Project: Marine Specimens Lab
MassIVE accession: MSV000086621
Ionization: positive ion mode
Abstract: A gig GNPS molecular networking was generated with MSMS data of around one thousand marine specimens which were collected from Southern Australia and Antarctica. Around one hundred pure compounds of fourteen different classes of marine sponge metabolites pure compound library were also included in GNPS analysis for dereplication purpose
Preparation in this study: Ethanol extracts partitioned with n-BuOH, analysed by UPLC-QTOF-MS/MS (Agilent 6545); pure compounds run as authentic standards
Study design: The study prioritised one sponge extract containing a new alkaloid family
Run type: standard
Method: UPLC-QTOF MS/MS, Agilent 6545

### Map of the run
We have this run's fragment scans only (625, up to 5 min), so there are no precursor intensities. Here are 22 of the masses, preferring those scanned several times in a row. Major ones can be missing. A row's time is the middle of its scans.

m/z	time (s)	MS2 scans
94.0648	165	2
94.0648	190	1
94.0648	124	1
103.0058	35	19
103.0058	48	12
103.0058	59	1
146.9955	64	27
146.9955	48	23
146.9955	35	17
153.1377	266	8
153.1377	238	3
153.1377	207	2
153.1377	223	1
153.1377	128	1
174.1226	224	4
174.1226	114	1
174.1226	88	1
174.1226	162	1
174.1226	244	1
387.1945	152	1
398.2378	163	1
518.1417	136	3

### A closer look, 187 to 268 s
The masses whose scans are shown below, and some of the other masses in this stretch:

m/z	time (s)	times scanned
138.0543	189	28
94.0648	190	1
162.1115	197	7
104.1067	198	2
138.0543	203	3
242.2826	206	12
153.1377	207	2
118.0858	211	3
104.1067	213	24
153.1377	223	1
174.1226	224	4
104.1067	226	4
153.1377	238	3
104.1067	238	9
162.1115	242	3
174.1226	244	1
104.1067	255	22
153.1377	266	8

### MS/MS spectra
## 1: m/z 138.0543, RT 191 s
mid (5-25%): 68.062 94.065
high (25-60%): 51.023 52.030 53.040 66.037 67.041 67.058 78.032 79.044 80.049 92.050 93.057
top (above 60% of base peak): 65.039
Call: Composition C7H8NO2+; not identified further. Confidence 1.00. Class: Pyridines and derivatives.
Peak formulas, by exact mass:
  94.065 C6H8N+
  92.050 C6H6N+
  80.049 C5H6N+
  78.032 C5H4N+
  65.039 C5H5+
  53.040 C4H5+
  51.023 C4H3+

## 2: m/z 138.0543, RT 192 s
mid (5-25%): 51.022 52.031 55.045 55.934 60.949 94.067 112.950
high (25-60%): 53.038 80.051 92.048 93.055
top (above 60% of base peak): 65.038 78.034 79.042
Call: Composition C7H8NO2+; not identified further. Confidence 1.00. Class: Pyridines and derivatives.
Peak formulas, by exact mass:
  92.048 C6H6N+
  80.051 C5H6N+
  78.034 C5H4N+
  65.038 C5H5+
  53.038 C4H5+
  51.022 C4H3+

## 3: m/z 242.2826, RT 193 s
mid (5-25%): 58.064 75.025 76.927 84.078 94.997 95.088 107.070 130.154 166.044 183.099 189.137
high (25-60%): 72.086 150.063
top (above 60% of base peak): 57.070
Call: Best ion formula, uncertain: C16H36N+. Much of the strong signal is not assigned to this ion.

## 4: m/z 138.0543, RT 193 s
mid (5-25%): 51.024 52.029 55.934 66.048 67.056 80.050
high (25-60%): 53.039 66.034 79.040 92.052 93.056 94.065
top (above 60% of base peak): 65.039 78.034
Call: Composition C7H8NO2+; not identified further. Confidence 1.00. Class: Pyridines and derivatives.
Peak formulas, by exact mass:
  94.065 C6H8N+
  80.050 C5H6N+
  78.034 C5H4N+
  66.034 C4H4N+
  65.039 C5H5+
  53.039 C4H5+
  51.024 C4H3+

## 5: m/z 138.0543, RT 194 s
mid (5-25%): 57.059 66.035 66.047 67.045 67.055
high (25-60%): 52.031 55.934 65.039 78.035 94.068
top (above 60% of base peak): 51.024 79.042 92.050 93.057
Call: Composition C7H8NO2+; not identified further. Confidence 1.00. Class: Pyridines and derivatives.
Peak formulas, by exact mass:
  92.050 C6H6N+
  78.035 C5H4N+
  67.055 C5H7+
  66.035 C4H4N+
  65.039 C5H5+
  51.024 C4H3+

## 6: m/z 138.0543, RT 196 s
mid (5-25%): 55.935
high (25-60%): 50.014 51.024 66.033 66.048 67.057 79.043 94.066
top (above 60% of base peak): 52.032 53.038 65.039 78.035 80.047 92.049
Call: Composition C7H8NO2+; not identified further. Confidence 1.00. Class: Pyridines and derivatives.
Peak formulas, by exact mass:
  94.066 C6H8N+
  92.049 C6H6N+
  78.035 C5H4N+
  66.033 C4H4N+
  65.039 C5H5+
  53.038 C4H5+
  51.024 C4H3+

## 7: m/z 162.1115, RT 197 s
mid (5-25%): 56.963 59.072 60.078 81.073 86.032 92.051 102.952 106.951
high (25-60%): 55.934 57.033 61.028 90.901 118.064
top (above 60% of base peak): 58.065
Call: Composition C7H16NO3+; not identified further. Confidence 0.95.
Peak formulas, by exact mass:
  61.028 C2H5O2+
  58.065 C3H8N+
  57.033 C3H5O+

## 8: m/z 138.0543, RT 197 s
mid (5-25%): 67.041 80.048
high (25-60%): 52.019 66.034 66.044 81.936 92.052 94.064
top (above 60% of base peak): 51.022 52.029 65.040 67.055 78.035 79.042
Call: Composition C7H8NO2+; not identified further. Confidence 1.00. Class: Pyridines and derivatives.
Peak formulas, by exact mass:
  94.064 C6H8N+
  78.035 C5H4N+
  67.055 C5H7+
  66.034 C4H4N+
  52.019 C3H2N+
  51.022 C4H3+

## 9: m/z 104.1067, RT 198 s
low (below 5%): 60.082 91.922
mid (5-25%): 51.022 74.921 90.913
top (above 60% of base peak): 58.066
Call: Composition C5H14NO+; not identified further. Confidence 1.00. Class: Organonitrogen compounds.
Peak formulas, by exact mass:
  60.082 C3H10N+
  58.066 C3H8N+

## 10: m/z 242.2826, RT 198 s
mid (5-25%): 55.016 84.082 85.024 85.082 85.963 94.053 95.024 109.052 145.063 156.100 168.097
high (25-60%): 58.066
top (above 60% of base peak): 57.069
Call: Composition C16H36N+; not identified further. Confidence 0.91. Class: Organonitrogen compounds.
Peak formulas, by exact mass:
  58.066 C3H8N+
  57.069 C4H9+

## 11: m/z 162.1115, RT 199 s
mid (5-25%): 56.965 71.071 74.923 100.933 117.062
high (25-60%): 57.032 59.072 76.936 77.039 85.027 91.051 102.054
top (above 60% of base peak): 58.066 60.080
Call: Composition C7H16NO3+; not identified further. Confidence 1.00.
Peak formulas, by exact mass:
  102.054 C4H8NO2+
  85.027 C4H5O2+
  77.039 C6H5+
  60.080 C3H10N+
  58.066 C3H8N+
  57.032 C3H5O+

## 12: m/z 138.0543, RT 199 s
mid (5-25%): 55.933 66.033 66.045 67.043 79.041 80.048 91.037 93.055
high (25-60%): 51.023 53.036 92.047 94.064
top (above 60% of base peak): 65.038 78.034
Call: Composition C7H8NO2+; not identified further. Confidence 1.00. Class: Pyridines and derivatives.
Peak formulas, by exact mass:
  94.064 C6H8N+
  80.048 C5H6N+
  78.034 C5H4N+
  66.033 C4H4N+
  65.038 C5H5+
  51.023 C4H3+

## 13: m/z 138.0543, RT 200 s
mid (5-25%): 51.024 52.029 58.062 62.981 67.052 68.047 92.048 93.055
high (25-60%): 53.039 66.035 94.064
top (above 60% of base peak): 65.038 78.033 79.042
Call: Composition C7H8NO2+; not identified further. Confidence 1.00. Class: Pyridines and derivatives.
Peak formulas, by exact mass:
  94.064 C6H8N+
  78.033 C5H4N+
  65.038 C5H5+
  53.039 C4H5+
  51.024 C4H3+

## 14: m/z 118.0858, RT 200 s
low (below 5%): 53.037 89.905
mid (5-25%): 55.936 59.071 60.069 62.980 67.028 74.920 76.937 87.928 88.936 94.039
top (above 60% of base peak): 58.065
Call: Composition C5H12NO2+; not identified further. Confidence 0.99. Class: Carboxylic acids and derivatives.
Peak formulas, by exact mass:
  58.065 C3H8N+

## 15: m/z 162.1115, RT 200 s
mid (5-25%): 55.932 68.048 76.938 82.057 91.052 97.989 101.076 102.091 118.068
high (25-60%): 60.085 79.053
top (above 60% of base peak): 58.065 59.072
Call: Composition C7H16NO3+; not identified further. Confidence 0.99.
Peak formulas, by exact mass:
  102.091 C5H12NO+
  79.053 C6H7+
  58.065 C3H8N+

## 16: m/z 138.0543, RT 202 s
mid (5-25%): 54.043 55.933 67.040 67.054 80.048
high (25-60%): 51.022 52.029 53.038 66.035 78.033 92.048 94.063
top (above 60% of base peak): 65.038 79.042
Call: Composition C7H8NO2+; not identified further. Confidence 1.00. Class: Pyridines and derivatives.
Peak formulas, by exact mass:
  92.048 C6H6N+
  78.033 C5H4N+
  67.054 C5H7+
  66.035 C4H4N+
  65.038 C5H5+
  53.038 C4H5+
  51.022 C4H3+

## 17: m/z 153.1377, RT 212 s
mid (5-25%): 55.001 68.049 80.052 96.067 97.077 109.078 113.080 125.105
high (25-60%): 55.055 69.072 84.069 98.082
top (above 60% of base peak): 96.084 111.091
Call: Composition C9H17N2+; not identified further. A better scan would help confirm this. Much of the strong signal is not assigned to this ion.

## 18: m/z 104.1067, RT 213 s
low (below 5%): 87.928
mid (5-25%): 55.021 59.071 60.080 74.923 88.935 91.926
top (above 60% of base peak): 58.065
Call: Composition C5H14NO+; not identified further. Confidence 0.98. Class: Organonitrogen compounds. A better scan would help confirm this.
Peak formulas, by exact mass:
  60.080 C3H10N+
  58.065 C3H8N+

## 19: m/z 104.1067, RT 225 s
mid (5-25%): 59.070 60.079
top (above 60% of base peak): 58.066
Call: Composition C5H14NO+; not identified further. Confidence 1.00. Class: Organonitrogen compounds.
Peak formulas, by exact mass:
  58.066 C3H8N+

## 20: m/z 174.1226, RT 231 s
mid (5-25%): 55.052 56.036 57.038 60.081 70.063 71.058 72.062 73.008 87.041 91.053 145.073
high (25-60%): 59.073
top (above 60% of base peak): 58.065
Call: Best ion formula, uncertain: C7H16N3O2+. Confidence 0.83.
Peak formulas, by exact mass:
  60.081 C3H10N+
  58.065 C3H8N+

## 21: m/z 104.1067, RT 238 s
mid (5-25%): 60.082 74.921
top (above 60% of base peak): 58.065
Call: Composition C5H14NO+; not identified further. Confidence 1.00. Class: Organonitrogen compounds.
Peak formulas, by exact mass:
  58.065 C3H8N+

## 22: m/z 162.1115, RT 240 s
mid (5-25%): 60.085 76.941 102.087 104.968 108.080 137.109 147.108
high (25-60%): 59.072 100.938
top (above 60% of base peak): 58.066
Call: Composition C7H16NO3+; not identified further. A better scan would help confirm this. Confidence 0.94.
Peak formulas, by exact mass:
  108.080 C7H10N+
  58.066 C3H8N+

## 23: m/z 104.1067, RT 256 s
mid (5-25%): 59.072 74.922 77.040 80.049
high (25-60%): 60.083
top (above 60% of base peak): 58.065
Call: Composition C5H14NO+; not identified further. A better scan would help confirm this.

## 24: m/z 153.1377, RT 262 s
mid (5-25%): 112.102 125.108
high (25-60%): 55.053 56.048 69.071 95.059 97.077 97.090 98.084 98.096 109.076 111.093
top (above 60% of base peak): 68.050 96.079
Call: Composition C9H17N2+; not identified further. Confidence 1.00.
Peak formulas, by exact mass:
  125.108 C7H13N2+
  111.093 C6H11N2+
  109.076 C6H9N2+
  98.096 C6H12N+
  97.077 C5H9N2+
  95.059 C5H7N2+
  69.071 C5H9+
  68.050 C4H6N+
  56.048 C3H6N+
  55.053 C4H7+

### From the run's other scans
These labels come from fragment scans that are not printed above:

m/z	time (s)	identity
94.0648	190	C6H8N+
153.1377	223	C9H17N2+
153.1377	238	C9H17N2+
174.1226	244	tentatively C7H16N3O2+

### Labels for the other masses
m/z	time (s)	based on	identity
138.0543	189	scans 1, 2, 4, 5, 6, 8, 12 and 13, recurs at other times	C7H8NO2+ (perhaps background, or a peak's tail)
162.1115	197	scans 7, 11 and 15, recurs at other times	C7H16NO3+ (perhaps background, or a peak's tail)
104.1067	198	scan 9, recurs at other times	C5H14NO+ (perhaps background, or a peak's tail)
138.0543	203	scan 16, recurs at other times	C7H8NO2+ (perhaps background, or a peak's tail)
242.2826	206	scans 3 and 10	tentatively C16H36N+ (the spectrum may be mixed)
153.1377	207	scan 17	probably C9H17N2+ (the spectrum may be mixed)
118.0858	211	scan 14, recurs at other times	C5H12NO2+ (perhaps background, or a peak's tail)
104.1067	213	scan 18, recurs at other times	probably C5H14NO+ (perhaps background, or a peak's tail)
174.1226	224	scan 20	tentatively C7H16N3O2+
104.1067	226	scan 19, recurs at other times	C5H14NO+ (perhaps background, or a peak's tail)
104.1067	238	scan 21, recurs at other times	C5H14NO+ (perhaps background, or a peak's tail)
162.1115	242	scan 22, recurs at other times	probably C7H16NO3+ (perhaps background, or a peak's tail)
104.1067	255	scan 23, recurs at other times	probably C5H14NO+ (perhaps background, or a peak's tail)
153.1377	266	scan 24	C9H17N2+